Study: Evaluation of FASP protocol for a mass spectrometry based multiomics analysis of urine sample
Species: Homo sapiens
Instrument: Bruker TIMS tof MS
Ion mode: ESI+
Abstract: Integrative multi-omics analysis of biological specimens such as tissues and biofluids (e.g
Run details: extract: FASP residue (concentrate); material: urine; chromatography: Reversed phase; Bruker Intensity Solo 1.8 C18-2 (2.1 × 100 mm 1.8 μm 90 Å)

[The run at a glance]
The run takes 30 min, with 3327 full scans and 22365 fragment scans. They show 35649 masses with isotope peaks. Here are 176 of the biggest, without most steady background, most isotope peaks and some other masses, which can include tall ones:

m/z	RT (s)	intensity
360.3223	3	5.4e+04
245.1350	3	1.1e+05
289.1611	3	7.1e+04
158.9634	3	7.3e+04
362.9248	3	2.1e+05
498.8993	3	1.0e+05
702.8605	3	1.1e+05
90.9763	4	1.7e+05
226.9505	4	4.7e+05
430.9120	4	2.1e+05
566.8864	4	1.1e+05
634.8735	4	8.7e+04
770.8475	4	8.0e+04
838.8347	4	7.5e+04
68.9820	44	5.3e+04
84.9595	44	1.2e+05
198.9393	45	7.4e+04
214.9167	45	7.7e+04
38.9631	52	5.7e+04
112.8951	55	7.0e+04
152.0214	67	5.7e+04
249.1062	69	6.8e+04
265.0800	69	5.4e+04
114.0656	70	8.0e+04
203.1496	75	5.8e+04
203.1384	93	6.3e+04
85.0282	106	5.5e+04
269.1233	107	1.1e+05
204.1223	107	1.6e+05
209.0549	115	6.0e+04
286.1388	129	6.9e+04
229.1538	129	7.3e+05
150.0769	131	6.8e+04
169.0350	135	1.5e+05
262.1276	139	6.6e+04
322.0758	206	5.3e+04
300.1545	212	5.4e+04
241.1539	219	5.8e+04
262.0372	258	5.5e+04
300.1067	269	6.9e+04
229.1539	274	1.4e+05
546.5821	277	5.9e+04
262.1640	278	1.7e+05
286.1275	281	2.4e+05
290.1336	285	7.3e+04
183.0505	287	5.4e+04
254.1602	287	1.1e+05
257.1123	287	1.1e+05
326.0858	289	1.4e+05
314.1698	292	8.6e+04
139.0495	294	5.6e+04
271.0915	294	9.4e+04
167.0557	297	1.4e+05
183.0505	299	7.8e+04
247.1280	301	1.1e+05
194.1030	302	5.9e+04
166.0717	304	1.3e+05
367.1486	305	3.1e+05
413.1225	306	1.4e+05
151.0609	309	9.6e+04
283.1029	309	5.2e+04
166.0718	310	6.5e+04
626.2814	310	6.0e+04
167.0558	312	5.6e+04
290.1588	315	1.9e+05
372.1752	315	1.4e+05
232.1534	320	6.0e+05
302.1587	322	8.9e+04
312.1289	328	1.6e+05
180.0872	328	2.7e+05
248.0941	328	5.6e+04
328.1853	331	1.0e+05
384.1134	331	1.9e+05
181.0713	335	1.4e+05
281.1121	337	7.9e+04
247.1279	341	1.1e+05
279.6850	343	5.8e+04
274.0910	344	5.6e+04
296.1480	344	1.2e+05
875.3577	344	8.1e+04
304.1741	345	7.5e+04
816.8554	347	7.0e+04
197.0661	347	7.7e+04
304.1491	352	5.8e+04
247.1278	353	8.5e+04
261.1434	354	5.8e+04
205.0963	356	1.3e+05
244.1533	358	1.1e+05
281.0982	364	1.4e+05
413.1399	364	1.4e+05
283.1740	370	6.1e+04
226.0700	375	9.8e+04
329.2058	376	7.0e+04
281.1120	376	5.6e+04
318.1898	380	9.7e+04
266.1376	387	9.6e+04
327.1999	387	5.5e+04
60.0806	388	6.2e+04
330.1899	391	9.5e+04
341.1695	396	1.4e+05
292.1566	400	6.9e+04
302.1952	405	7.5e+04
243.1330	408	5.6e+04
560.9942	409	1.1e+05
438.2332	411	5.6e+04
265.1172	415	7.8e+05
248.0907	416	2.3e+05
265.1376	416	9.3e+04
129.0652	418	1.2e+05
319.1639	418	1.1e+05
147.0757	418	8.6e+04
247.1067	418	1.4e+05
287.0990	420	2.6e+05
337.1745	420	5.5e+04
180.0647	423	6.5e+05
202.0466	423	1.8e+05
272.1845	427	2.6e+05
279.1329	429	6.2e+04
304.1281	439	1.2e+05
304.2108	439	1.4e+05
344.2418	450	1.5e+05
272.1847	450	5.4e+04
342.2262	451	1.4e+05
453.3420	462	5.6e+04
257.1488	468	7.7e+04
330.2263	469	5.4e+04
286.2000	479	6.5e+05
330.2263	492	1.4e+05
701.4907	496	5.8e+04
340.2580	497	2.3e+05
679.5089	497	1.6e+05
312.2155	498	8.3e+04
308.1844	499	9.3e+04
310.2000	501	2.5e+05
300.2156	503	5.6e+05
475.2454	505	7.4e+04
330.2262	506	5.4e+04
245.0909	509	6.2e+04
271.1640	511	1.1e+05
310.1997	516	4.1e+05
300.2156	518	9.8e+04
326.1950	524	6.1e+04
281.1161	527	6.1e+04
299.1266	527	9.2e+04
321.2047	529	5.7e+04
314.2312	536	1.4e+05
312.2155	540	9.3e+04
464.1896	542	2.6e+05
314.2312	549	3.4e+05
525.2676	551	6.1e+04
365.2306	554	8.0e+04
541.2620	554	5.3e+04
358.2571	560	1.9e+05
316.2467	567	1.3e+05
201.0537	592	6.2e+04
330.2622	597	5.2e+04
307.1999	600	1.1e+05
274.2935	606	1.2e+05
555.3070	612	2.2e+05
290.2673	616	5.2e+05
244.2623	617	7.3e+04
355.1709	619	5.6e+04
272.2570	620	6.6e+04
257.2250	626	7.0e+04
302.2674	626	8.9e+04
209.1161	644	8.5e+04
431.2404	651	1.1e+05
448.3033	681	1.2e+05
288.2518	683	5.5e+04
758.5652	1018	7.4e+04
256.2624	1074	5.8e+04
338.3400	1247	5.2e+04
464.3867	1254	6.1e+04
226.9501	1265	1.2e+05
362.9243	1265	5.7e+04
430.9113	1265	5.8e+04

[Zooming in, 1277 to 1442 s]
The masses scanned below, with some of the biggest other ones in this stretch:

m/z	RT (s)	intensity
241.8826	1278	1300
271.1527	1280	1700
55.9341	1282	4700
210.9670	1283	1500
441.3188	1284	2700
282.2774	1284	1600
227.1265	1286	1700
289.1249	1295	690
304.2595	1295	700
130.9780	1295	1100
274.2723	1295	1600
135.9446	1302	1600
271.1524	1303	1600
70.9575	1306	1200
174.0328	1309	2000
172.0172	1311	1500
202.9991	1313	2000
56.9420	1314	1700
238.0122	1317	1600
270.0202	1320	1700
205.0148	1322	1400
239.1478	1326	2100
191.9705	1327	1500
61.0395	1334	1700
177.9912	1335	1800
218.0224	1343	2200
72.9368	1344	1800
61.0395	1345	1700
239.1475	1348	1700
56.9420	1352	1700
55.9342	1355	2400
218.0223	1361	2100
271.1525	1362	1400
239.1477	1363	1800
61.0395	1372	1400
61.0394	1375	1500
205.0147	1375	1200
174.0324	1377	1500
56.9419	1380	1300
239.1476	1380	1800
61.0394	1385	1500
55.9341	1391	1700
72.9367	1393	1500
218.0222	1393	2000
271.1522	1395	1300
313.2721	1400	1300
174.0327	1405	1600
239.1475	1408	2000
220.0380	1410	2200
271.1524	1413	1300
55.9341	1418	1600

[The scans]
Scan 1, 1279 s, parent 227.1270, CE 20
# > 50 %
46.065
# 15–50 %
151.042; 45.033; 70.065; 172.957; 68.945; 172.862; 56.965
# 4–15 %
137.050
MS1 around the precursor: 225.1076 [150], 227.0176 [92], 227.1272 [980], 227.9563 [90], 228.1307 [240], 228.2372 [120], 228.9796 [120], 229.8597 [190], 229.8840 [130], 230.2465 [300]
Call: Fragments with one fitting formula: 70.065 C4H8N+, 46.065 C2H8N+, 45.033 C2H5O+. Possible markers: 70.065 (proline immonium).

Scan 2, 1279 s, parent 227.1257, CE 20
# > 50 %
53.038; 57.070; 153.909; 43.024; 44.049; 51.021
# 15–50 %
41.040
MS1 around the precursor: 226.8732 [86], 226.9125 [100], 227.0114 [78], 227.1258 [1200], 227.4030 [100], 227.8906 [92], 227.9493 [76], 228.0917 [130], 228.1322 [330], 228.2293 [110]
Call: Ion formula probably C12H19O4+. A better scan would help confirm this. Much of the strong signal is not assigned to this ion.

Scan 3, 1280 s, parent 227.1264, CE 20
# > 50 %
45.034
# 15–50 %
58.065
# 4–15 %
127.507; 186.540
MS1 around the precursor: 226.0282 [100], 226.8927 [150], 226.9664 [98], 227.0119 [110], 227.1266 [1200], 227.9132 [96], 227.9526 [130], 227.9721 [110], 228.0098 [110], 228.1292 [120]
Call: Ion formula probably C12H19O4+. A better scan would help confirm this. (p = 0.83)

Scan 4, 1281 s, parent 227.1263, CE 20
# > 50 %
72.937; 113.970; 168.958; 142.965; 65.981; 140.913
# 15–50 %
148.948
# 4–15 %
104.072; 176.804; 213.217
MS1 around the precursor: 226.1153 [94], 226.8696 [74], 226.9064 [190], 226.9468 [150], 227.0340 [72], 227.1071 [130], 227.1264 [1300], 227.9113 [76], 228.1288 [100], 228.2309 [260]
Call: Ion formula probably C12H19O4+. A better scan would help confirm this. Much of the strong signal is not assigned to this ion.

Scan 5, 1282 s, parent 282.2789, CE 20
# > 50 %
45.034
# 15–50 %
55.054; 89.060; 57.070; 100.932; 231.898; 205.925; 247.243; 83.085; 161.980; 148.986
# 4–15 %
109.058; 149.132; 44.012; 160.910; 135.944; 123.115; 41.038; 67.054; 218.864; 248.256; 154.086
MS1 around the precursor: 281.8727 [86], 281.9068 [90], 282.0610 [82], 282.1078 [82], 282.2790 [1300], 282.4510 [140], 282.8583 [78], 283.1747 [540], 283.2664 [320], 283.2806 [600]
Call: Ion formula probably C18H36NO+. A better scan would help confirm this.

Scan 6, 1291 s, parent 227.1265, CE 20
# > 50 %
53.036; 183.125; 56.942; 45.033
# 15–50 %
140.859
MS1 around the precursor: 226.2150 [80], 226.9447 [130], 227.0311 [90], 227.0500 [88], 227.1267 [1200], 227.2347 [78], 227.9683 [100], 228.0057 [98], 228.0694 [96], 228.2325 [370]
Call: Ion formula probably C12H19O4+. A better scan would help confirm this. Much of the strong signal is not assigned to this ion.

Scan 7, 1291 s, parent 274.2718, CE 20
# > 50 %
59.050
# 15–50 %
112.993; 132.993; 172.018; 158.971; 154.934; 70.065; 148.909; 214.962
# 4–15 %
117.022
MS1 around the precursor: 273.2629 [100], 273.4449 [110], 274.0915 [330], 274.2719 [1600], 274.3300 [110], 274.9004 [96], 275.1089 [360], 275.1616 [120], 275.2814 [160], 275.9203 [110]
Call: Ion formula probably C16H36NO2+. A better scan would help confirm this. Much of the strong signal is not assigned to this ion.

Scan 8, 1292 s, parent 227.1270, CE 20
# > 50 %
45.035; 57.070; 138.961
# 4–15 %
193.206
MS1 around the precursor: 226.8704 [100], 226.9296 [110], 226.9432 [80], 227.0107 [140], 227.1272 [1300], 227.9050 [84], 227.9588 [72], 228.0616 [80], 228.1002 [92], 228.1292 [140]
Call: Ion formula probably C12H19O4+. A better scan would help confirm this. Much of the strong signal is not assigned to this ion.

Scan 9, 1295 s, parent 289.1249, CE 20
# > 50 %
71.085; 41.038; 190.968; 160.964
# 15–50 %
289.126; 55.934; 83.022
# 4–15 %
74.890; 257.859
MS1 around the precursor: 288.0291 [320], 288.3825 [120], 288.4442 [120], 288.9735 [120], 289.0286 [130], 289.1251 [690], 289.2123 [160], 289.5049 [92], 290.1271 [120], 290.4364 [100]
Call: Fragments with one fitting formula: 71.085 C5H11+, 41.038 C3H5+. The spectrum may be mixed.

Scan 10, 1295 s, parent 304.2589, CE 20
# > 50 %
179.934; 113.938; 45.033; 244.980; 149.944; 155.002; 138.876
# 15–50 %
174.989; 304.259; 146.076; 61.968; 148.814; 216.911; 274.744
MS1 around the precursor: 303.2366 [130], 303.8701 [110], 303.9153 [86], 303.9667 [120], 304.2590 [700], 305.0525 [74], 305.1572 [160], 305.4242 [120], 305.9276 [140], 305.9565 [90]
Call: Ion formula probably C18H35NNaO+. Another ion of the same compound would help confirm this. Much of the strong signal is not assigned to this ion. The spectrum may be mixed.

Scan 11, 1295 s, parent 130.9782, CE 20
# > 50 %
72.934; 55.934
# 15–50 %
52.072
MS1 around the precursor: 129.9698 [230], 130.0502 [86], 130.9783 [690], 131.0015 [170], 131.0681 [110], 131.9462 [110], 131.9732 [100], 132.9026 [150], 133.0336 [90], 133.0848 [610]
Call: Reads as inorganic or metal-containing ion. A better scan would help confirm this. (p = 0.78)

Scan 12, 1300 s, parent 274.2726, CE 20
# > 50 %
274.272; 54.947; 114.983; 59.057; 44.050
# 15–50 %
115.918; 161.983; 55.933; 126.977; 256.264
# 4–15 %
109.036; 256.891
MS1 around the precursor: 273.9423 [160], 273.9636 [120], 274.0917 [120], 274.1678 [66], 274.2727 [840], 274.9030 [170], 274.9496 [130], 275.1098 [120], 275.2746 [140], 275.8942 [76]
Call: Ion formula probably C16H36NO2+. Much of the strong signal is not assigned to this ion. The spectrum may be mixed.

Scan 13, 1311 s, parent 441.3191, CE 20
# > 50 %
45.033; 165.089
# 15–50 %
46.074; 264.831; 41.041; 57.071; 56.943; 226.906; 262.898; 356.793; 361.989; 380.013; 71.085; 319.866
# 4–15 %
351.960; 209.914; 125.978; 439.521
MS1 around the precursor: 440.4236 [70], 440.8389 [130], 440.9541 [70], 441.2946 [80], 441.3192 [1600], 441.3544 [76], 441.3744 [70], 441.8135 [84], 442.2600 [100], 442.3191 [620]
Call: Ion formula probably C25H45O6+. A better scan would help confirm this. Much of the strong signal is not assigned to this ion.

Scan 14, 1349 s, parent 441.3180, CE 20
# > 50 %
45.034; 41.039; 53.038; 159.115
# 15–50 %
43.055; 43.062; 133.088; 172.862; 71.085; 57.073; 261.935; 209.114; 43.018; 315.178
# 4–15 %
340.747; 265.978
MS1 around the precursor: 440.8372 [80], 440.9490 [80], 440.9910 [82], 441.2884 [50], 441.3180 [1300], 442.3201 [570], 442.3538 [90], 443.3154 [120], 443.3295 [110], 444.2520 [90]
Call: Tentative formulas, best first: C25H45O6+, score 0.17. Fragments with one fitting formula: 71.085 C5H11+, 53.038 C4H5+, 45.034 C2H5O+, 43.018 C2H3O+, 41.039 C3H5+.

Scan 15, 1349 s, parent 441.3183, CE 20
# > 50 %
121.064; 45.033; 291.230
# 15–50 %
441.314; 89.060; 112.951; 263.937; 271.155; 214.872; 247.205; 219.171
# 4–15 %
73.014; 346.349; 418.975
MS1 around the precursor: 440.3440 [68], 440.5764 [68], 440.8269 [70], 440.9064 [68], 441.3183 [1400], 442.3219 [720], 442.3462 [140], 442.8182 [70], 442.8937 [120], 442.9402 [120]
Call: Tentative formulas, best first: C25H45O6+, score 0.18. Fragments with one fitting formula: 121.064 C8H9O+, 45.033 C2H5O+.

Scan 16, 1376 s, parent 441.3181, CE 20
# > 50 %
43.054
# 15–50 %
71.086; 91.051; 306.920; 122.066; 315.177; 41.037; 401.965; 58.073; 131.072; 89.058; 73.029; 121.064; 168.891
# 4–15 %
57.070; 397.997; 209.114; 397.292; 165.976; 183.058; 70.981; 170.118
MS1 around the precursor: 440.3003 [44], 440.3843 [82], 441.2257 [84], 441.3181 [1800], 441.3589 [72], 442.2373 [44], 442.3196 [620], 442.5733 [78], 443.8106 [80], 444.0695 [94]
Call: Ion formula probably C25H45O6+. A better scan would help confirm this.

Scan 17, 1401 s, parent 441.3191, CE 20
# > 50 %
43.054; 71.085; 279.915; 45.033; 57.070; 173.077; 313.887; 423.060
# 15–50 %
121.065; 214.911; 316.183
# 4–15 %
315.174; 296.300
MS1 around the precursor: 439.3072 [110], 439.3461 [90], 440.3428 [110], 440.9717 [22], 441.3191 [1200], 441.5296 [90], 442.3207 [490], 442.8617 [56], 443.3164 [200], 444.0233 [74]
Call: Ion formula probably C25H45O6+. This spectrum alone may not be enough to confirm it. (p = 0.60)

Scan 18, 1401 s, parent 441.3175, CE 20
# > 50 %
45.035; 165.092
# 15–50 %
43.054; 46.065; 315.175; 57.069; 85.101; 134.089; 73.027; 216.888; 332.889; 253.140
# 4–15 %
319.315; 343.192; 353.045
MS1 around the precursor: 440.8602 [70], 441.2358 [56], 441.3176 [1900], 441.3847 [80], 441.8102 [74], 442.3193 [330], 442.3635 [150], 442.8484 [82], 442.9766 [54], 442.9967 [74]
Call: Fragments with one fitting formula: 85.101 C6H13+, 46.065 C2H8N+, 43.054 C3H7+.

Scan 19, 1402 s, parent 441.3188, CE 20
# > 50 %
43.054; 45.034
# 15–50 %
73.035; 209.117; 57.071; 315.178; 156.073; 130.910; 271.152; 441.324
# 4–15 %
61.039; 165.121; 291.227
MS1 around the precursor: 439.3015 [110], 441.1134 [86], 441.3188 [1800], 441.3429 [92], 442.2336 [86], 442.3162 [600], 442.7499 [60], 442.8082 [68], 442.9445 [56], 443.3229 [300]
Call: Ion formula probably C25H45O6+. A better scan would help confirm this.

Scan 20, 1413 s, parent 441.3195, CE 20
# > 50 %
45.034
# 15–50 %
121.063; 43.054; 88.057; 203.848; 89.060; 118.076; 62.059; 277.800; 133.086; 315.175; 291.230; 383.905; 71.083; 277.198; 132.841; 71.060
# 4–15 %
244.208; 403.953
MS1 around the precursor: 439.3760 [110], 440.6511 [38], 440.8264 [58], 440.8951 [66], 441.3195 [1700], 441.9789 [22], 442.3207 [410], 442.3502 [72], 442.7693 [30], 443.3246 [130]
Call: Likely CCCCCCCCCc1ccc(OCCOCCOCCOCCOCCO)cc1 (C25H44O6, [M+H]+). Much of the strong signal is not assigned to this ion.

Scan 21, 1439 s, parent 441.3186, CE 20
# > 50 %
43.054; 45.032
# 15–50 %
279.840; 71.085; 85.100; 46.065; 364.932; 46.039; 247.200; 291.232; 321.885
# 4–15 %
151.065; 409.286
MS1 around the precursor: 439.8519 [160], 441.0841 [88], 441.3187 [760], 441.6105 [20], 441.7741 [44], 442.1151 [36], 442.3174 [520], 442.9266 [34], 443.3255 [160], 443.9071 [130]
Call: Fragments with one fitting formula: 71.085 C5H11+, 46.065 C2H8N+, 43.054 C3H7+.

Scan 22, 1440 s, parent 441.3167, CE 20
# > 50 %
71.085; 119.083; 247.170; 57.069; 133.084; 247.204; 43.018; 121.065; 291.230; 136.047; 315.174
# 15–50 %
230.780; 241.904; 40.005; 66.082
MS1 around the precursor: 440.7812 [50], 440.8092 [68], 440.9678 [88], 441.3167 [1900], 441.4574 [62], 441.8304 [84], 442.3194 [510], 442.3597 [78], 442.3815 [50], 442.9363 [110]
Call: Fragments with one fitting formula: 121.065 C8H9O+, 71.085 C5H11+, 57.069 C4H9+.

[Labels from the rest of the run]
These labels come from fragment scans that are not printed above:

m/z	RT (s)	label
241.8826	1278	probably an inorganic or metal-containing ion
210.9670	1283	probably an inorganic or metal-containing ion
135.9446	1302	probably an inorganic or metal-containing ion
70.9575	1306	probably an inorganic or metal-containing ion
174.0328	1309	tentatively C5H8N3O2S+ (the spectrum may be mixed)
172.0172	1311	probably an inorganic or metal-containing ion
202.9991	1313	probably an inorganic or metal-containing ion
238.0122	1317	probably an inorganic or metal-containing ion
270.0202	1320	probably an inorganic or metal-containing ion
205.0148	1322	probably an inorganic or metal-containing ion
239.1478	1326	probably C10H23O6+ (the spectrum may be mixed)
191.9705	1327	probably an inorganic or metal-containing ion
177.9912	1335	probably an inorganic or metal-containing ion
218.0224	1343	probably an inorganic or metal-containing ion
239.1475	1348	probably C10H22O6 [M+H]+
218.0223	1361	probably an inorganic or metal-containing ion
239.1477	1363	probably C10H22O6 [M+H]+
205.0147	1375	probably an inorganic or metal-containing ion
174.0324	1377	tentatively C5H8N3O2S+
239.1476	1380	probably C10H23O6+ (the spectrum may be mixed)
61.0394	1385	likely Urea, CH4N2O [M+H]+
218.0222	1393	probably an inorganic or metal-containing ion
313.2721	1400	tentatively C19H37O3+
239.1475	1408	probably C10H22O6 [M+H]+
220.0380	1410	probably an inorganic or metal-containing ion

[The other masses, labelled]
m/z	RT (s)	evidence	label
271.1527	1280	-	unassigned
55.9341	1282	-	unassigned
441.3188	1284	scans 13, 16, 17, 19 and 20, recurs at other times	likely CCCCCCCCCc1ccc(OCCOCCOCCOCCOCCO)cc1, C25H44O6 [M+H]+ (the spectrum may be mixed), usually a lab contaminant (perhaps background, or a peak's tail)
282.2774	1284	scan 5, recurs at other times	tentatively C18H36NO+ (perhaps background, or a peak's tail)
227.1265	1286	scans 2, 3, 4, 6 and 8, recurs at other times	tentatively C12H19O4+ (the spectrum may be mixed) (perhaps background, or a peak's tail)
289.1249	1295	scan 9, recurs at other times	unassigned (perhaps background, or a peak's tail)
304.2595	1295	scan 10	tentatively C18H35NNaO+ (the spectrum may be mixed)
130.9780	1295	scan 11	probably an inorganic or metal-containing ion
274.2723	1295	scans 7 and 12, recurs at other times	tentatively C16H36NO2+ (the spectrum may be mixed) (perhaps background, or a peak's tail)
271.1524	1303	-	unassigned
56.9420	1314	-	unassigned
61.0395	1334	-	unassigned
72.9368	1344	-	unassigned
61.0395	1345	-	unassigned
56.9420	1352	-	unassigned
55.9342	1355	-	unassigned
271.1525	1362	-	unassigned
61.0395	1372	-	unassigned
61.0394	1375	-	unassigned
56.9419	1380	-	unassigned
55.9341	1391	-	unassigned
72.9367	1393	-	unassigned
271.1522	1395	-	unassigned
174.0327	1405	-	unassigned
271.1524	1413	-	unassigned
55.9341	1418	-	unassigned